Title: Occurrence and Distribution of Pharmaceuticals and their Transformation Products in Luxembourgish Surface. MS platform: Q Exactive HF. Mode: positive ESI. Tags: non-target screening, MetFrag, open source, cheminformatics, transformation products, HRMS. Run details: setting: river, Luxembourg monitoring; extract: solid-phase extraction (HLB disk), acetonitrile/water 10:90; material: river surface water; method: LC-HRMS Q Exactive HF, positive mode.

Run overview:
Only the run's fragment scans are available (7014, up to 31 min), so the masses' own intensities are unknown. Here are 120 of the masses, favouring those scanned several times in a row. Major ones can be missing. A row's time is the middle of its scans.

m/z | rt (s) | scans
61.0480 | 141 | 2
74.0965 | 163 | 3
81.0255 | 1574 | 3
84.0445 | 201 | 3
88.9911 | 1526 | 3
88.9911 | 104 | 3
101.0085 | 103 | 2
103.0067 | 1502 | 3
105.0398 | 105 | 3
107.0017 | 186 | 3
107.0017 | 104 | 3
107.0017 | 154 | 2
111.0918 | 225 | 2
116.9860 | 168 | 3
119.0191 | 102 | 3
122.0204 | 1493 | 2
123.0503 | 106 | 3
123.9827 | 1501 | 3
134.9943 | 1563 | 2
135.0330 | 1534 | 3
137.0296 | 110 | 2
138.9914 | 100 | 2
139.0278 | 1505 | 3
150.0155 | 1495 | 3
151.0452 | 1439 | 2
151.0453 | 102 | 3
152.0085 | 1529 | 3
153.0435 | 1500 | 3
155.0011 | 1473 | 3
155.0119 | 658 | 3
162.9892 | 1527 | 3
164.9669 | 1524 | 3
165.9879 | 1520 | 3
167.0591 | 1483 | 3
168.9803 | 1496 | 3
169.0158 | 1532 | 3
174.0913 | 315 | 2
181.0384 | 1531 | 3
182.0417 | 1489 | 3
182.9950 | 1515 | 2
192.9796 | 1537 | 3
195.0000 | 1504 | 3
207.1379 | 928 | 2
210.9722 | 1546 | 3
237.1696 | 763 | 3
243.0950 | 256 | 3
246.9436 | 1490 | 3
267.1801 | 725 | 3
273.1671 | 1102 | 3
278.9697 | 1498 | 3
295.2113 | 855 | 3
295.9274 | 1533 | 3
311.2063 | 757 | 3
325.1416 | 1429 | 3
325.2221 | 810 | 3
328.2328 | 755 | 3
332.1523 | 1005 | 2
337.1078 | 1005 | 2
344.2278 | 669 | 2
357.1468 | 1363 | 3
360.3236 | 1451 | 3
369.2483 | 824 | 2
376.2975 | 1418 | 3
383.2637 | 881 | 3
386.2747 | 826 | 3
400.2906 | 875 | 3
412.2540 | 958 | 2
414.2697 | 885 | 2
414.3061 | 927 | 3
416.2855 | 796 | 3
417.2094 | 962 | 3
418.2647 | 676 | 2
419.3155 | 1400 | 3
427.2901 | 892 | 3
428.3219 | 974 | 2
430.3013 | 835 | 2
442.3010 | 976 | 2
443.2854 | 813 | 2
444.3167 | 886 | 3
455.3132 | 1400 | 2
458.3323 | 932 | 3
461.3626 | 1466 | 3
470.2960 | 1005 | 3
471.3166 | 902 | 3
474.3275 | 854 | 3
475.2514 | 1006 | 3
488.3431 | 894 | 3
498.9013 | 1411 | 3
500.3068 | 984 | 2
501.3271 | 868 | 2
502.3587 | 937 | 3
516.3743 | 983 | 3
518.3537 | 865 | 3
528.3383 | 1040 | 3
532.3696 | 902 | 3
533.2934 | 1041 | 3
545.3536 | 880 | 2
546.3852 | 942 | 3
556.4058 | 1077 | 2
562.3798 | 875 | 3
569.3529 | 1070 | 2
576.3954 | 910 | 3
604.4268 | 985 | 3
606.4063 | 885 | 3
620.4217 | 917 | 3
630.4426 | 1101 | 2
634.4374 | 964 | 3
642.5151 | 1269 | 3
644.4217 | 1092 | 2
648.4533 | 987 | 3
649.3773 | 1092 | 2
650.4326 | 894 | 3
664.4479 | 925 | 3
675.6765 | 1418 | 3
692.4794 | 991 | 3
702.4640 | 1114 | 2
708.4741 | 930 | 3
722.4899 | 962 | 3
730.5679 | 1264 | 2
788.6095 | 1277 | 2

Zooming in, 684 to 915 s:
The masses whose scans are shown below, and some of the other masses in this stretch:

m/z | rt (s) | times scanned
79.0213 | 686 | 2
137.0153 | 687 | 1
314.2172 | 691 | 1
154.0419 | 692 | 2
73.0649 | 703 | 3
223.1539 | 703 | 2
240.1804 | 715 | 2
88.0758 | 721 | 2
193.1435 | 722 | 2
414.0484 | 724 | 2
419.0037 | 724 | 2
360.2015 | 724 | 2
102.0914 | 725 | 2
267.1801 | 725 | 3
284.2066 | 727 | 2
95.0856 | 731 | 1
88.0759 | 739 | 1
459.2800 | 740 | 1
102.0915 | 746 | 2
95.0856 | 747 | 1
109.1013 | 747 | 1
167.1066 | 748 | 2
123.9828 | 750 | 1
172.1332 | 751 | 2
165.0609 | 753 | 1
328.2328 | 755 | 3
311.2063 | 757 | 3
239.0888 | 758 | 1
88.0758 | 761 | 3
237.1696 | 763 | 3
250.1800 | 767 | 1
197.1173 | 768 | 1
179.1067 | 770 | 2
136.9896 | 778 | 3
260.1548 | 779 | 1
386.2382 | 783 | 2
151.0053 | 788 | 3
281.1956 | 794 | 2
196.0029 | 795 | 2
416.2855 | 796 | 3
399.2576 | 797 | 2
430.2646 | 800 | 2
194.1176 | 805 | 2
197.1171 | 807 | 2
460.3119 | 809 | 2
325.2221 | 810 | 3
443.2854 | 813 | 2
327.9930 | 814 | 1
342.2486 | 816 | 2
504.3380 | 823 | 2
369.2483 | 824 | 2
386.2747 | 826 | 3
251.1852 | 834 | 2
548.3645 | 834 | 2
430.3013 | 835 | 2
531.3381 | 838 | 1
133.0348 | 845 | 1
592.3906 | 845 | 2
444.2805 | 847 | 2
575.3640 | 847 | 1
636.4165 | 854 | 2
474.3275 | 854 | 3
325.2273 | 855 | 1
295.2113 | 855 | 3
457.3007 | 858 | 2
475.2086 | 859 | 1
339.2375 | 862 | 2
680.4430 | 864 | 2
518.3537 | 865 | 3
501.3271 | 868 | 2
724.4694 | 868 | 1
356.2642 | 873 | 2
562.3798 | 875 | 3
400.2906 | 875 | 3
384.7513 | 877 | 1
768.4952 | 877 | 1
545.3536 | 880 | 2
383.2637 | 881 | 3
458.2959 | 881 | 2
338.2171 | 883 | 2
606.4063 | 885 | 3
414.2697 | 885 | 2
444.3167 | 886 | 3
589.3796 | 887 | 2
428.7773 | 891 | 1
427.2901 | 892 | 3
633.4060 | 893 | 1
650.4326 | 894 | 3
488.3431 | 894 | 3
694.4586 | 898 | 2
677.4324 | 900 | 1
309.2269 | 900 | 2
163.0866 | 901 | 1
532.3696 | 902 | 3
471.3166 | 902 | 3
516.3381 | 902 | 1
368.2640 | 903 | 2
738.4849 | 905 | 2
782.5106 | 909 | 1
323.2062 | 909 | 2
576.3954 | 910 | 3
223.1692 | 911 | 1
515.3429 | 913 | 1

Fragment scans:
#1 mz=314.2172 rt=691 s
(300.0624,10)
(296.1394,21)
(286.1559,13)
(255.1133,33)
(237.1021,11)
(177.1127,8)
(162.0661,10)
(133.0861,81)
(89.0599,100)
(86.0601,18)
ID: Likely formula C13H28O7 ([M+NH4]+, ion C13H32NO7+). A better scan would help confirm this.
Annotated peaks:
  133.0861 C6H13O3+
  89.0599 C4H9O2+
Chance of each structure for C13H28O7 [M+NH4]+:
  hexaethylene glycol monomethyl ether, COCCOCCOCCOCCOCCOCCO (45%)
  OCCCOCCOCCOCCOCCOCCO (5%)
  not listed (50%)

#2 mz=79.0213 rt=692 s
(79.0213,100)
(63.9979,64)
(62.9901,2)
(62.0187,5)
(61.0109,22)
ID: Best structure, with high confidence: Dimethyl sulfoxide, C[S+](C)[O-] (C2H6OS, [M+H]+).
Annotated peaks:
  79.0213 precursor
  61.0109 C2H5S+ (loss of H2O)
Chance of each structure for C2H6OS [M+H]+:
  Dimethyl sulfoxide, C[S+](C)[O-] (90%)
  not listed (10%)

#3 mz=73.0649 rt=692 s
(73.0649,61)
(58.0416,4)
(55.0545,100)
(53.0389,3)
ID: Likely formula C4H8O ([M+H]+, ion C4H9O+).
Annotated peaks:
  73.0649 precursor
  55.0545 C4H7+ (loss of H2O)
Chance of each structure for C4H8O [M+H]+:
  Butanone, CCC(C)=O (47%)
  2-methylpropanal, CC(C)C=O (11%)
  not listed (42%)

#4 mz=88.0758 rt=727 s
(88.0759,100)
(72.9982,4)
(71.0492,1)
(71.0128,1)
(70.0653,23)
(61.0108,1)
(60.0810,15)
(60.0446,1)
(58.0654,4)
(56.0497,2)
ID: Likely formula C4H9NO ([M+H]+, ion C4H10NO+).
Annotated peaks:
  88.0759 precursor
  70.0653 C4H8N+ (loss of H2O)
  60.0810 C3H10N+ (loss of CO)
  58.0654 C3H8N+ (loss of CH2O)
  56.0497 C3H6N+ (loss of CH4O)
Chance of each structure for C4H9NO [M+H]+:
  2-methylazetidin-2-ol, CC1(O)CCN1 (4%)
  3-aminobut-3-en-2-ol, C=C(N)C(C)O (4%)
  1-imino-2-methylpropan-2-ol, CC(C)(O)C=N (3%)
  not listed (89%)

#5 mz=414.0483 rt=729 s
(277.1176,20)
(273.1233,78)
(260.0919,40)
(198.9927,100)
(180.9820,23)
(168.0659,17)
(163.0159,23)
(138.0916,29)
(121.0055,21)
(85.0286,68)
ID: Composition C12H23Cl3NO8+; not identified further.
Annotated peaks:
  198.9927 C6H9Cl2O3+
  180.9820 C6H7Cl2O2+
  168.0659 C8H10NO3+
  163.0159 C6H8ClO3+
  121.0055 C4H6ClO2+
  85.0286 C4H5O2+

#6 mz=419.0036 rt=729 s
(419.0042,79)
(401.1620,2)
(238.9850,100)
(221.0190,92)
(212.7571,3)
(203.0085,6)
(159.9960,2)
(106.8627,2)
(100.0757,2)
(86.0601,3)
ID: [M+Na]+ of C12H19Cl3O8: Sucralose, OCC1OC(OC2(CCl)OC(CCl)C(O)C2O)C(O)C(O)C1Cl, or an isomer much like it.
Annotated peaks:
  419.0042 precursor
  238.9850 C6H10Cl2NaO4+
  221.0190 C6H11ClNaO5+
  203.0085 C6H9ClNaO4+
Chance of each structure for C12H19Cl3O8 [M+Na]+:
  Sucralose, OCC1OC(OC2(CCl)OC(CCl)C(O)C2O)C(O)C(O)C1Cl (50%)
  not listed (50%)

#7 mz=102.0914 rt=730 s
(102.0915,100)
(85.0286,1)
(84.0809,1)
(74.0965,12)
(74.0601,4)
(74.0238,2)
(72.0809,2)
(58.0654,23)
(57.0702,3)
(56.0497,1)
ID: Composition C5H12NO+; not identified further.
Annotated peaks:
  102.0915 precursor
  84.0809 C5H10N+ (loss of H2O)
  74.0965 C4H12N+ (loss of CO)
  74.0601 C3H8NO+ (loss of C2H4)
  72.0809 C4H10N+ (loss of CH2O)
  58.0654 C3H8N+ (loss of C2H4O)
  57.0702 C4H9+ (loss of CH3NO)
  56.0497 C3H6N+ (loss of C2H6O)

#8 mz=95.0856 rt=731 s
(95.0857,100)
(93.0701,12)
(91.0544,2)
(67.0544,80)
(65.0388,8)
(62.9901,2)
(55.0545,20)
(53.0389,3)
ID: Composition C7H11+; not identified further.
Annotated peaks:
  95.0857 precursor
  67.0544 C5H7+ (loss of C2H4)
  65.0388 C5H5+ (loss of C2H6)
  55.0545 C4H7+ (loss of C3H4)

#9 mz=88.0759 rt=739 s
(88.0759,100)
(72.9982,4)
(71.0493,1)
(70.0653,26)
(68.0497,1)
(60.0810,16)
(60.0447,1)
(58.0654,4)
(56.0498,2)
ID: Likely formula C4H9NO ([M+H]+, ion C4H10NO+).
Annotated peaks:
  88.0759 precursor
  71.0493 C4H7O+ (loss of NH3)
  70.0653 C4H8N+ (loss of H2O)
  60.0810 C3H10N+ (loss of CO)
  60.0447 C2H6NO+ (loss of C2H4)
  58.0654 C3H8N+ (loss of CH2O)
  56.0498 C3H6N+ (loss of CH4O)
Chance of each structure for C4H9NO [M+H]+:
  2-methylazetidin-2-ol, CC1(O)CCN1 (4%)
  3-aminobut-3-en-2-ol, C=C(N)C(C)O (4%)
  1-imino-2-methylpropan-2-ol, CC(C)(O)C=N (3%)
  not listed (89%)

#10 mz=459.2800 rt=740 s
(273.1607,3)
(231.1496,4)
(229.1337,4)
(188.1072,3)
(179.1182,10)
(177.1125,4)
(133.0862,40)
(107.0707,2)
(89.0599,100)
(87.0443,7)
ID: Likely decaethylene glycol, OCCOCCOCCOCCOCCOCCOCCOCCOCCOCCO (C20H42O11, [M+H]+). Likely class: Organooxygen compounds.
Annotated peaks:
  177.1125 C8H17O4+ from *CCOCCOCCOCCO
  133.0862 C6H13O3+ from *CCOCCOCCO
  89.0599 C4H9O2+ from *CCOCCO
  87.0443 C4H7O2+
Chance of each structure for C20H42O11 [M+H]+:
  decaethylene glycol, OCCOCCOCCOCCOCCOCCOCCOCCOCCOCCO (90%)
  not listed (10%)

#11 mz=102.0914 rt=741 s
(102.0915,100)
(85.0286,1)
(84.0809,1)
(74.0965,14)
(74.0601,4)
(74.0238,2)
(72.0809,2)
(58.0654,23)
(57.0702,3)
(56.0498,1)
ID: Composition C5H12NO+; not identified further.
Annotated peaks:
  102.0915 precursor
  84.0809 C5H10N+ (loss of H2O)
  74.0965 C4H12N+ (loss of CO)
  74.0601 C3H8NO+ (loss of C2H4)
  72.0809 C4H10N+ (loss of CH2O)
  58.0654 C3H8N+ (loss of C2H4O)
  57.0702 C4H9+ (loss of CH3NO)
  56.0498 C3H6N+ (loss of C2H6O)

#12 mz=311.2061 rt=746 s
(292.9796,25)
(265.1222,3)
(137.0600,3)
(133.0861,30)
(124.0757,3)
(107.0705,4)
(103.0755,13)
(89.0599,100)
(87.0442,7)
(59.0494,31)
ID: Likely formula C14H30O7 ([M+H]+, ion C14H31O7+). Likely class: Organooxygen compounds.
Annotated peaks:
  133.0861 C6H13O3+
  103.0755 C5H11O2+
  89.0599 C4H9O2+
  87.0442 C4H7O2+
  59.0494 C3H7O+
Chance of each structure for C14H30O7 [M+H]+:
  CC(O)COC(C)COCCOCCOCCOCCO (in silico) (8%)
  CC(CO)OCC(C)OCCOCCOCCOCCO (in silico) (7%)
  CC(O)COCCOCCOCCOCCOCC(C)O (in silico) (3%)
  not listed (82%)

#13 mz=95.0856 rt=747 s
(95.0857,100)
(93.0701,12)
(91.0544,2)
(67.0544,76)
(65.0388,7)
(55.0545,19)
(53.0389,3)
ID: Composition C7H11+; not identified further.
Annotated peaks:
  95.0857 precursor
  67.0544 C5H7+ (loss of C2H4)
  65.0388 C5H5+ (loss of C2H6)
  55.0545 C4H7+ (loss of C3H4)
  53.0389 C4H5+ (loss of C3H6)
Chance of each structure for C7H12O [M+H-H2O]+:
  2E,4Z-Heptadien-1-ol, CCC=CC=CCO (11%)
  not listed (89%)

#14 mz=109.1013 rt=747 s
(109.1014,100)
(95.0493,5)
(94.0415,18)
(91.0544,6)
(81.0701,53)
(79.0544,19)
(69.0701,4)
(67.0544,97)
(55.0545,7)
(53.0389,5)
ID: Composition C8H13+; not identified further.
Annotated peaks:
  109.1014 precursor
  81.0701 C6H9+ (loss of C2H4)
  79.0544 C6H7+ (loss of C2H6)
  69.0701 C5H9+ (loss of C3H4)
  67.0544 C5H7+ (loss of C3H6)
  55.0545 C4H7+ (loss of C4H6)
  53.0389 C4H5+ (loss of C4H8)

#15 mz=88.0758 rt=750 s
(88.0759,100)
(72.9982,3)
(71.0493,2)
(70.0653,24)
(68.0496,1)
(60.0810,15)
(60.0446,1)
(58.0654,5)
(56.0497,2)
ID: Likely formula C4H9NO ([M+H]+, ion C4H10NO+).
Annotated peaks:
  88.0759 precursor
  71.0493 C4H7O+ (loss of NH3)
  70.0653 C4H8N+ (loss of H2O)
  60.0810 C3H10N+ (loss of CO)
  58.0654 C3H8N+ (loss of CH2O)
  56.0497 C3H6N+ (loss of CH4O)
Chance of each structure for C4H9NO [M+H]+:
  2-methylazetidin-2-ol, CC1(O)CCN1 (4%)
  3-aminobut-3-en-2-ol, C=C(N)C(C)O (4%)
  1-imino-2-methylpropan-2-ol, CC(C)(O)C=N (3%)
  not listed (89%)

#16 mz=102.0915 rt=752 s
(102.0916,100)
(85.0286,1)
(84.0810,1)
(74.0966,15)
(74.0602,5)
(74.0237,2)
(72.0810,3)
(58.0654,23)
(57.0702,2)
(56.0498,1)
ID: Composition C5H12NO+; not identified further.
Annotated peaks:
  102.0916 precursor
  84.0810 C5H10N+ (loss of H2O)
  74.0966 C4H12N+ (loss of CO)
  74.0602 C3H8NO+ (loss of C2H4)
  72.0810 C4H10N+ (loss of CH2O)
  58.0654 C3H8N+ (loss of C2H4O)
  57.0702 C4H9+ (loss of CH3NO)
  56.0498 C3H6N+ (loss of C2H6O)

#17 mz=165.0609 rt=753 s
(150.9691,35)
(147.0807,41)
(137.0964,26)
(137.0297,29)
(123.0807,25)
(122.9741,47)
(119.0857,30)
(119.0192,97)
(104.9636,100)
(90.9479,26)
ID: Likely magnesium adduct ion: MgC4H13O5+.

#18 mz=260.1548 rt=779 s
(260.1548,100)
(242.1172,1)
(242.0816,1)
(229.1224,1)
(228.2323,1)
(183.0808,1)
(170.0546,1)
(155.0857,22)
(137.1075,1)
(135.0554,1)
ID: Fragments with one fitting formula: 137.1075 C8H13N2+.

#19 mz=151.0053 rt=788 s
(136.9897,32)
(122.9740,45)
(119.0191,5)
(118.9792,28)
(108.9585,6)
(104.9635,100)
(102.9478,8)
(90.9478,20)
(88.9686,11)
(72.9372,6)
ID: Likely inorganic or metal-containing ion.

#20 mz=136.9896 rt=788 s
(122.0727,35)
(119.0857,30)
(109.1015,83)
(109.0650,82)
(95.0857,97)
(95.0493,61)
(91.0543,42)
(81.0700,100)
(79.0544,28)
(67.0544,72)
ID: No confident match or formula.

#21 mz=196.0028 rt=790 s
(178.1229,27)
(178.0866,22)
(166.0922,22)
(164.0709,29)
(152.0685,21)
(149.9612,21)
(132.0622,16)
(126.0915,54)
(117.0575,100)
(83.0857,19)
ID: Likely iron adduct ion: FeC4H12O5+. A better scan would help confirm this.

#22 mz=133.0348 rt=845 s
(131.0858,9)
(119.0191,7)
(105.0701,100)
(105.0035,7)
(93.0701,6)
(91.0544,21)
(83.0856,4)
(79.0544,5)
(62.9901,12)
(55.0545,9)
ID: Likely magnesium adduct ion: MgC3H9O4+. A better scan would help confirm this.

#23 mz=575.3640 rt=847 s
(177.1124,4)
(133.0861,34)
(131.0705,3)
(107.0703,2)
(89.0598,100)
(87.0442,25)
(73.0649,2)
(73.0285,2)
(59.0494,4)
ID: Tentatively OCCOCCOCCOCCOCCOCCCCOCCOCCOCCOCCOCCOCCO or a related isomer (C26H54O13, [M+H]+). Likely class: Organooxygen compounds.
Annotated peaks:
  177.1124 C8H17O4+
  133.0861 C6H13O3+
  89.0598 C4H9O2+
  87.0442 C4H7O2+

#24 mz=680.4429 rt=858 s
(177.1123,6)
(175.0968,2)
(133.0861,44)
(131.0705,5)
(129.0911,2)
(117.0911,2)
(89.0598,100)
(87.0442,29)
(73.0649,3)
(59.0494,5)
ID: Likely formula C30H62O15 ([M+NH4]+, ion C30H66NO15+). Likely class: Organooxygen compounds.
Annotated peaks:
  177.1123 C8H17O4+
  133.0861 C6H13O3+
  131.0705 C6H11O3+
  89.0598 C4H9O2+
  87.0442 C4H7O2+
  59.0494 C3H7O+
Chance of each structure for C30H62O15 [M+NH4]+:
  CCOCCOCCOCCOCCOCCOCCOCCOCCOCCOCCOCCOCCOCCOCCO (43%)
  OCCOCCOCCOCCOCCOCCOCCCCOCCOCCOCCOCCOCCOCCOCCO (17%)
  not listed (40%)

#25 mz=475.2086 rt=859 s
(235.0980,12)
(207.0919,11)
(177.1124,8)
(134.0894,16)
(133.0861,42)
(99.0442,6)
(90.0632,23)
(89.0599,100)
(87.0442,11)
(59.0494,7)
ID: Composition C25H27N6O4+; not identified further. A better scan would help confirm this.
Annotated peaks:
  207.0919 C14H11N2+
  99.0442 C5H7O2+
  87.0442 C4H7O2+
  59.0494 C3H7O+

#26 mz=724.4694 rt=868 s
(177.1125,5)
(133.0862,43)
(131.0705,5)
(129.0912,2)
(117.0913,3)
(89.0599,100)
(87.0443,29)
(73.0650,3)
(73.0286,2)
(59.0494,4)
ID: Best ion formula, uncertain: C32H70NO16+.
Annotated peaks:
  177.1125 C8H17O4+
  133.0862 C6H13O3+
  131.0705 C6H11O3+
  89.0599 C4H9O2+
  87.0443 C4H7O2+
  59.0494 C3H7O+
Chance of each structure for C32H66O16 [M+NH4]+:
  OCCOCCOCCOCCOCCOCCOCCOCCCCOCCOCCOCCOCCOCCOCCOCCO (in silico) (11%)
  CCOCCOCCOCCOCCOCCOCCOCCOCCOCCOCCOCCOCCOCCOCCOCCO (4%)
  not listed (85%)

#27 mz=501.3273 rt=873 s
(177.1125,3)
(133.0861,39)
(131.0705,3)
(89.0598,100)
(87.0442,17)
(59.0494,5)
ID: Best ion formula, uncertain: C23H49O11+.
Annotated peaks:
  133.0861 C6H13O3+
  89.0598 C4H9O2+
  87.0442 C4H7O2+
  59.0494 C3H7O+

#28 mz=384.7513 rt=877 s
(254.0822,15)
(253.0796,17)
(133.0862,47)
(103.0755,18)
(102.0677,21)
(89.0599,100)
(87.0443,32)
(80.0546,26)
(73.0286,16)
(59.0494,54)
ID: Fragments with one fitting formula: 133.0862 C6H13O3+, 103.0755 C5H11O2+, 89.0599 C4H9O2+, 87.0443 C4H7O2+, 73.0286 C3H5O2+, 59.0494 C3H7O+. Possible markers: 133.0862 (polyethylene glycol unit), 89.0599 (polyethylene glycol unit).

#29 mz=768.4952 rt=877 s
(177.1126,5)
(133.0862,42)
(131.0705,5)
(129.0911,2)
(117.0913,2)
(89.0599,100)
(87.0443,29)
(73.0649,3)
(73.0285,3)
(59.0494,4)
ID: Likely formula C34H70O17 ([M+NH4]+, ion C34H74NO17+). Likely class: Organooxygen compounds.
Annotated peaks:
  177.1126 C8H17O4+
  133.0862 C6H13O3+
  131.0705 C6H11O3+
  89.0599 C4H9O2+
  87.0443 C4H7O2+
  59.0494 C3H7O+
Chance of each structure for C34H70O17 [M+NH4]+:
  CCC(CO)(COCCOCCOCCOCCOCCOCCOCCO)COCCOCCOCCOCCOCCOCCOCCO (in silico) (7%)
  CCC(COCCOCCOCCOCCO)(COCCOCCOCCOCCOCCO)COCCOCCOCCOCCOCCO (in silico) (4%)
  not listed (89%)

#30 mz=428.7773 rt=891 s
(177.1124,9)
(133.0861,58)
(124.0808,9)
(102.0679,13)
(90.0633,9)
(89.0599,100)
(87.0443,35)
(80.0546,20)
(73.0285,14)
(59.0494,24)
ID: Fragments with one fitting formula: 133.0861 C6H13O3+, 89.0599 C4H9O2+, 87.0443 C4H7O2+, 73.0285 C3H5O2+, 59.0494 C3H7O+. Possible markers: 133.0861 (polyethylene glycol unit), 89.0599 (polyethylene glycol unit).

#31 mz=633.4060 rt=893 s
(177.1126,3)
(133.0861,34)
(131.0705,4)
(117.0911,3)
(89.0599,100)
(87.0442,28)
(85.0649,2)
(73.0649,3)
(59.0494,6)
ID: Best ion formula, uncertain: C29H61O14+. Likely class: Organooxygen compounds.
Annotated peaks:
  133.0861 C6H13O3+
  131.0705 C6H11O3+
  89.0599 C4H9O2+
  87.0442 C4H7O2+
  59.0494 C3H7O+

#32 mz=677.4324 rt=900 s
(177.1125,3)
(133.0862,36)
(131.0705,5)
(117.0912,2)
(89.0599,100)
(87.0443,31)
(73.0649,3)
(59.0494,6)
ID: Best ion formula, uncertain: C31H65O15+. Likely class: Organooxygen compounds.
Annotated peaks:
  133.0862 C6H13O3+
  131.0705 C6H11O3+
  89.0599 C4H9O2+
  87.0443 C4H7O2+
  59.0494 C3H7O+

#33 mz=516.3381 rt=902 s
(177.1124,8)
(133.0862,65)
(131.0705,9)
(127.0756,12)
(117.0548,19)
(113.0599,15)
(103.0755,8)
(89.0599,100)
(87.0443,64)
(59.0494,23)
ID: Best ion formula, uncertain: C23H50NO11+.
Annotated peaks:
  177.1124 C8H17O4+
  133.0862 C6H13O3+
  131.0705 C6H11O3+
  127.0756 C7H11O2+
  117.0548 C5H9O3+
  113.0599 C6H9O2+
  103.0755 C5H11O2+
  89.0599 C4H9O2+
  87.0443 C4H7O2+
  59.0494 C3H7O+
Chance of each structure for C23H46O11 [M+NH4]+:
  C=CCOCCOCCOCCOCCOCCOCCOCCOCCOCCOCCO (15%)
  C=C(C)OCCOCCOCCOCCOCCOCCOCCOCCOCCOCCO (in silico) (7%)
  not listed (78%)

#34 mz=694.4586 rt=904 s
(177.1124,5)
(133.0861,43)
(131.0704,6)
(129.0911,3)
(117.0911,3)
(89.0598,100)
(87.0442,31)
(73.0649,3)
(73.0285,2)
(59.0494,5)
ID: Likely formula C31H64O15 ([M+NH4]+, ion C31H68NO15+). Likely class: Organooxygen compounds.
Annotated peaks:
  177.1124 C8H17O4+
  133.0861 C6H13O3+
  131.0704 C6H11O3+
  89.0598 C4H9O2+
  87.0442 C4H7O2+
  59.0494 C3H7O+

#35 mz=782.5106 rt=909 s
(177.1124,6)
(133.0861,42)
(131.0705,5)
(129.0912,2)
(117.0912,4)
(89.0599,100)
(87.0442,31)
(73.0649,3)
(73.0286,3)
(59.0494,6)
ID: Best ion formula, uncertain: C35H76NO17+.
Annotated peaks:
  177.1124 C8H17O4+
  133.0861 C6H13O3+
  131.0705 C6H11O3+
  89.0599 C4H9O2+
  87.0442 C4H7O2+
  59.0494 C3H7O+

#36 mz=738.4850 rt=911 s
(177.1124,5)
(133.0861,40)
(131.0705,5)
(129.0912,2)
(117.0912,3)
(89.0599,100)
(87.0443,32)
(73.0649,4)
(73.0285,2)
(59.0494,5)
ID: Likely formula C33H68O16 ([M+NH4]+, ion C33H72NO16+). Likely class: Organooxygen compounds.
Annotated peaks:
  177.1124 C8H17O4+
  133.0861 C6H13O3+
  131.0705 C6H11O3+
  89.0599 C4H9O2+
  87.0443 C4H7O2+
  59.0494 C3H7O+
Chance of each structure for C33H68O16 [M+NH4]+:
  CCCOCCOCCOCCOCCOCCOCCOCCOCCOCCOCCOCCOCCOCCOCCOCCO (20%)
  not listed (80%)

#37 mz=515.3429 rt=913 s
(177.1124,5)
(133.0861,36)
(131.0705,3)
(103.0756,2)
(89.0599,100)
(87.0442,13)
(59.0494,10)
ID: Best ion formula, uncertain: C24H51O11+. Likely class: Organooxygen compounds.
Annotated peaks:
  177.1124 C8H17O4+
  133.0861 C6H13O3+
  89.0599 C4H9O2+
  87.0442 C4H7O2+
  59.0494 C3H7O+

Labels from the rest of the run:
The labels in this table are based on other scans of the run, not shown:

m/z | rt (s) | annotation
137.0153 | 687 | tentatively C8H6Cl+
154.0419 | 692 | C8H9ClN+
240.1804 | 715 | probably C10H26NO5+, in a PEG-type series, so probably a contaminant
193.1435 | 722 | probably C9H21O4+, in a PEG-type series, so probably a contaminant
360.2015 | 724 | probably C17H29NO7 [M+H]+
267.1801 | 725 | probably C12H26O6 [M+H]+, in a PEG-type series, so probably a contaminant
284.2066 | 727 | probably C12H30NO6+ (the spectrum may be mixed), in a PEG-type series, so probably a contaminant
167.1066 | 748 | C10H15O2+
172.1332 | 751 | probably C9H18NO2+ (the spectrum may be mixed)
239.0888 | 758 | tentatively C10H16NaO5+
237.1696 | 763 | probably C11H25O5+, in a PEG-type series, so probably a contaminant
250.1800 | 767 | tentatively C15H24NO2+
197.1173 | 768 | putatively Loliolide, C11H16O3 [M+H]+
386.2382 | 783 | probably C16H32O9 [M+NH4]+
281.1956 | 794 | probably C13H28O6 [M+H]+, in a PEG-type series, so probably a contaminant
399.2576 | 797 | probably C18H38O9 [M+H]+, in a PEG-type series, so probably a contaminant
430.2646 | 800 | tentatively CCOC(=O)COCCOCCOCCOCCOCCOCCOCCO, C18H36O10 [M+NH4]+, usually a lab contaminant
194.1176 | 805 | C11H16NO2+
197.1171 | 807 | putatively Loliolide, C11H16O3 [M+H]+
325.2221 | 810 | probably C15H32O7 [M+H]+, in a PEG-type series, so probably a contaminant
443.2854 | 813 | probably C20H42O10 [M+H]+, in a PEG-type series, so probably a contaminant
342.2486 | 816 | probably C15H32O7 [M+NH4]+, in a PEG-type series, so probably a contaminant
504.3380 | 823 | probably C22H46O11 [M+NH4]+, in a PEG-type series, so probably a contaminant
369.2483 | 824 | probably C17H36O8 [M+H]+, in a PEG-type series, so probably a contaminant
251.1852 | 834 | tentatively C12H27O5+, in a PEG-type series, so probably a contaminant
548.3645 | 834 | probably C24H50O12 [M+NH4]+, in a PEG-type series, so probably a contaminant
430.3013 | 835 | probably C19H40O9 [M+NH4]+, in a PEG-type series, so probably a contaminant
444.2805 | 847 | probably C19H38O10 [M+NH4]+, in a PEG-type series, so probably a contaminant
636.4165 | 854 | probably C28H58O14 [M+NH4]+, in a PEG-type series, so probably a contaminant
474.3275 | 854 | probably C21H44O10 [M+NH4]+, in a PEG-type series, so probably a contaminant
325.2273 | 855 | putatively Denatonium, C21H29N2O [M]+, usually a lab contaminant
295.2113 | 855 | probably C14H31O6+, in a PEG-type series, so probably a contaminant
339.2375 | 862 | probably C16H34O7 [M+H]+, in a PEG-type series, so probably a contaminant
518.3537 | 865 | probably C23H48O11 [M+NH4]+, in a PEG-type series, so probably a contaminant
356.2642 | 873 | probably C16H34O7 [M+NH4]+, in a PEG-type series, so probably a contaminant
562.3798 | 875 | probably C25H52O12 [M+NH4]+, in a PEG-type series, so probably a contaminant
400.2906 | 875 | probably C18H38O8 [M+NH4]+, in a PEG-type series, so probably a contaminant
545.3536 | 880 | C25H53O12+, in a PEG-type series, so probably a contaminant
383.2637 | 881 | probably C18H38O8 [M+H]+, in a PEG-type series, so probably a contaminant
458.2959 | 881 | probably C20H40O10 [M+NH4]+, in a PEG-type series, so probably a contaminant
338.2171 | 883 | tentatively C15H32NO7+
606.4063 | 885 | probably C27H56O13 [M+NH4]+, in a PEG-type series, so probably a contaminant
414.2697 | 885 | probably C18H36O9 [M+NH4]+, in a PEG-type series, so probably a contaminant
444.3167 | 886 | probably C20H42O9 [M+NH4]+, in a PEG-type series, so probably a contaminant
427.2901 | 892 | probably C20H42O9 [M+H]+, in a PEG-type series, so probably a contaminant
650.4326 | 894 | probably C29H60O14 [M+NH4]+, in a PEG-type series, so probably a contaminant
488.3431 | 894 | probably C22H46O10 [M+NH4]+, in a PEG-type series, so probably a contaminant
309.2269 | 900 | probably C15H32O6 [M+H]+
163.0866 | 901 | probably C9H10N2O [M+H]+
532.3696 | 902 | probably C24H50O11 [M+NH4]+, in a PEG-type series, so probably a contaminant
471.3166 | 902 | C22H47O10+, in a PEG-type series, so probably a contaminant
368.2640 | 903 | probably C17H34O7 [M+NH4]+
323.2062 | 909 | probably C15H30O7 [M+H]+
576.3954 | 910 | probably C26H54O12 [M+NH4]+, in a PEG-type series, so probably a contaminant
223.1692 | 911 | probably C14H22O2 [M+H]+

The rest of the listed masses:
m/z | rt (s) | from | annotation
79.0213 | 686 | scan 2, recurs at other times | Dimethyl sulfoxide, C2H6OS [M+H]+, usually a lab contaminant (perhaps background, or a peak's tail)
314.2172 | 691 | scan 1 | probably C13H28O7 [M+NH4]+, in a PEG-type series, so probably a contaminant
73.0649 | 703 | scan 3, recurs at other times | probably C4H8O [M+H]+ (perhaps background, or a peak's tail)
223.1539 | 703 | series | likely an ethoxylated polymer, in a series with steps of C2H4O
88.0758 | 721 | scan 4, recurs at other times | probably C4H9NO [M+H]+ (perhaps background, or a peak's tail)
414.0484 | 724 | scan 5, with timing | probably [M+NH4]+ of the molecule that gives 419.0037 (Sucralose or an isomer)
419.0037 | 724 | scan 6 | Sucralose or an isomer, C12H19Cl3O8 [M+Na]+
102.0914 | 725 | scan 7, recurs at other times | C5H12NO+ (perhaps background, or a peak's tail)
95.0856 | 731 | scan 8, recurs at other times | C7H11+ (perhaps background, or a peak's tail)
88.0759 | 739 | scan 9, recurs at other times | probably C4H9NO [M+H]+ (perhaps background, or a peak's tail)
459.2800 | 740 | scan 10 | likely decaethylene glycol, C20H42O11 [M+H]+, usually a lab contaminant
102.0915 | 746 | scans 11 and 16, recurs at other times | C5H12NO+ (perhaps background, or a peak's tail)
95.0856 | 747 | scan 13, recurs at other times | C7H11+ (perhaps background, or a peak's tail)
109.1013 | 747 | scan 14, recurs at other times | C8H13+ (perhaps background, or a peak's tail)
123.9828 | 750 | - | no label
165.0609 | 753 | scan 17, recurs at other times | probably a magnesium adduct ion (perhaps background, or a peak's tail)
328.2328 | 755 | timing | probably [M+NH4]+ of the molecule that gives 311.2063 (C14H30O7), in a PEG-type series, so probably a contaminant
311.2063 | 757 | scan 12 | probably C14H30O7 [M+H]+, in a PEG-type series, so probably a contaminant
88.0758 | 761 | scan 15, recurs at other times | probably C4H9NO [M+H]+ (perhaps background, or a peak's tail)
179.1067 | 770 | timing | probably [M+H-H2O]+ of the molecule that gives 197.1173 (putatively Loliolide)
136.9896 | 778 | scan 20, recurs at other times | no label (perhaps background, or a peak's tail)
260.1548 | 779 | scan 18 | no label
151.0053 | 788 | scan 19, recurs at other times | probably an inorganic or metal-containing ion (perhaps background, or a peak's tail)
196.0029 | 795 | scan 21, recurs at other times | probably an iron adduct ion (perhaps background, or a peak's tail)
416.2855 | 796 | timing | probably [M+NH4]+ of the molecule that gives 399.2576 (C18H38O9), in a PEG-type series, so probably a contaminant
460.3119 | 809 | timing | probably [M+NH4]+ of the molecule that gives 443.2854 (C20H42O10), in a PEG-type series, so probably a contaminant
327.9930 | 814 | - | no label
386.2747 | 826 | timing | probably [M+NH4]+ of the molecule that gives 369.2483 (C17H36O8), in a PEG-type series, so probably a contaminant
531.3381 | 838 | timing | probably [M+H]+ of the molecule that gives 548.3645 (C24H50O12), in a PEG-type series, so probably a contaminant
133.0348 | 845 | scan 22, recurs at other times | probably a magnesium adduct ion (perhaps background, or a peak's tail)
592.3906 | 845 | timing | probably [M+NH4]+ of the molecule that gives 575.3640 (tentatively OCCOCCOCCOCCOCCOCCCCOCCOCCOCCOCCOCCOCCO or an isomer), usually a lab contaminant
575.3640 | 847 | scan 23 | tentatively OCCOCCOCCOCCOCCOCCCCOCCOCCOCCOCCOCCOCCO or an isomer, C26H54O13 [M+H]+, usually a lab contaminant
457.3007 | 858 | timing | probably [M+H]+ of the molecule that gives 474.3275 (C21H44O10), in a PEG-type series, so probably a contaminant
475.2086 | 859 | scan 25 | probably C25H27N6O4+
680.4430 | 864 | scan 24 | probably C30H62O15 [M+NH4]+, in a PEG-type series, so probably a contaminant
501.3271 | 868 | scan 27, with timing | probably [M+H]+ of the molecule that gives 518.3537 (C23H48O11), in a PEG-type series, so probably a contaminant
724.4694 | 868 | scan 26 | tentatively C32H70NO16+, in a PEG-type series, so probably a contaminant
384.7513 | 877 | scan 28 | no label
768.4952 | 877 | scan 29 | probably C34H70O17 [M+NH4]+, in a PEG-type series, so probably a contaminant
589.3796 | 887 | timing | probably [M+H]+ of the molecule that gives 606.4063 (C27H56O13), in a PEG-type series, so probably a contaminant
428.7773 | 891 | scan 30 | no label
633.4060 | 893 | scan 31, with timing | probably [M+H]+ of the molecule that gives 650.4326 (C29H60O14), in a PEG-type series, so probably a contaminant
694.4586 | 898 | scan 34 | probably C31H64O15 [M+NH4]+, in a PEG-type series, so probably a contaminant
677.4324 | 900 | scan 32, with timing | probably [M+H]+ of the molecule that gives 694.4586 (C31H64O15), in a PEG-type series, so probably a contaminant
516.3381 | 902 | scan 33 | tentatively C23H50NO11+, in a PEG-type series, so probably a contaminant
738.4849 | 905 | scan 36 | probably C33H68O16 [M+NH4]+, in a PEG-type series, so probably a contaminant
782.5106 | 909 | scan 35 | tentatively C35H76NO17+, in a PEG-type series, so probably a contaminant
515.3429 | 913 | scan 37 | tentatively C24H51O11+, in a PEG-type series, so probably a contaminant

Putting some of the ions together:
- At 724 s, 2 masses probably come from one molecule, Sucralose or an isomer (C12H19Cl3O8): 419.0037 [M+Na]+ and 414.0484 [M+NH4]+.
- At 757 s, 2 masses probably come from one molecule, C14H30O7, in a PEG-type series, so probably a contaminant: 311.2063 [M+H]+ and 328.2328 [M+NH4]+.
- At 768 s, 2 masses probably come from one molecule, putatively Loliolide (C11H16O3): 197.1173 [M+H]+ and 179.1067 [M+H-H2O]+.
- At 797 s, 2 masses probably come from one molecule, C18H38O9, in a PEG-type series, so probably a contaminant: 399.2576 [M+H]+ and 416.2855 [M+NH4]+.
- At 813 s, 2 masses probably come from one molecule, C20H42O10, in a PEG-type series, so probably a contaminant: 443.2854 [M+H]+ and 460.3119 [M+NH4]+.
- At 824 s, 2 masses probably come from one molecule, C17H36O8, in a PEG-type series, so probably a contaminant: 369.2483 [M+H]+ and 386.2747 [M+NH4]+.
- At 834 s, 2 masses probably come from one molecule, C24H50O12, in a PEG-type series, so probably a contaminant: 548.3645 [M+NH4]+ and 531.3381 [M+H]+.
- At 847 s, 2 masses probably come from one molecule, tentatively OCCOCCOCCOCCOCCOCCCCOCCOCCOCCOCCOCCOCCO or an isomer (C26H54O13), usually a lab contaminant: 575.3640 [M+H]+ and 592.3906 [M+NH4]+.
- At 854 s, 2 masses probably come from one molecule, C21H44O10, in a PEG-type series, so probably a contaminant: 474.3275 [M+NH4]+ and 457.3007 [M+H]+.
- At 865 s, 2 masses probably come from one molecule, C23H48O11, in a PEG-type series, so probably a contaminant: 518.3537 [M+NH4]+ and 501.3271 [M+H]+.
- At 885 s, 2 masses probably come from one molecule, C27H56O13, in a PEG-type series, so probably a contaminant: 606.4063 [M+NH4]+ and 589.3796 [M+H]+.
- At 894 s, 2 masses probably come from one molecule, C29H60O14, in a PEG-type series, so probably a contaminant: 650.4326 [M+NH4]+ and 633.4060 [M+H]+.
- At 898 s, 2 masses probably come from one molecule, C31H64O15, in a PEG-type series, so probably a contaminant: 694.4586 [M+NH4]+ and 677.4324 [M+H]+.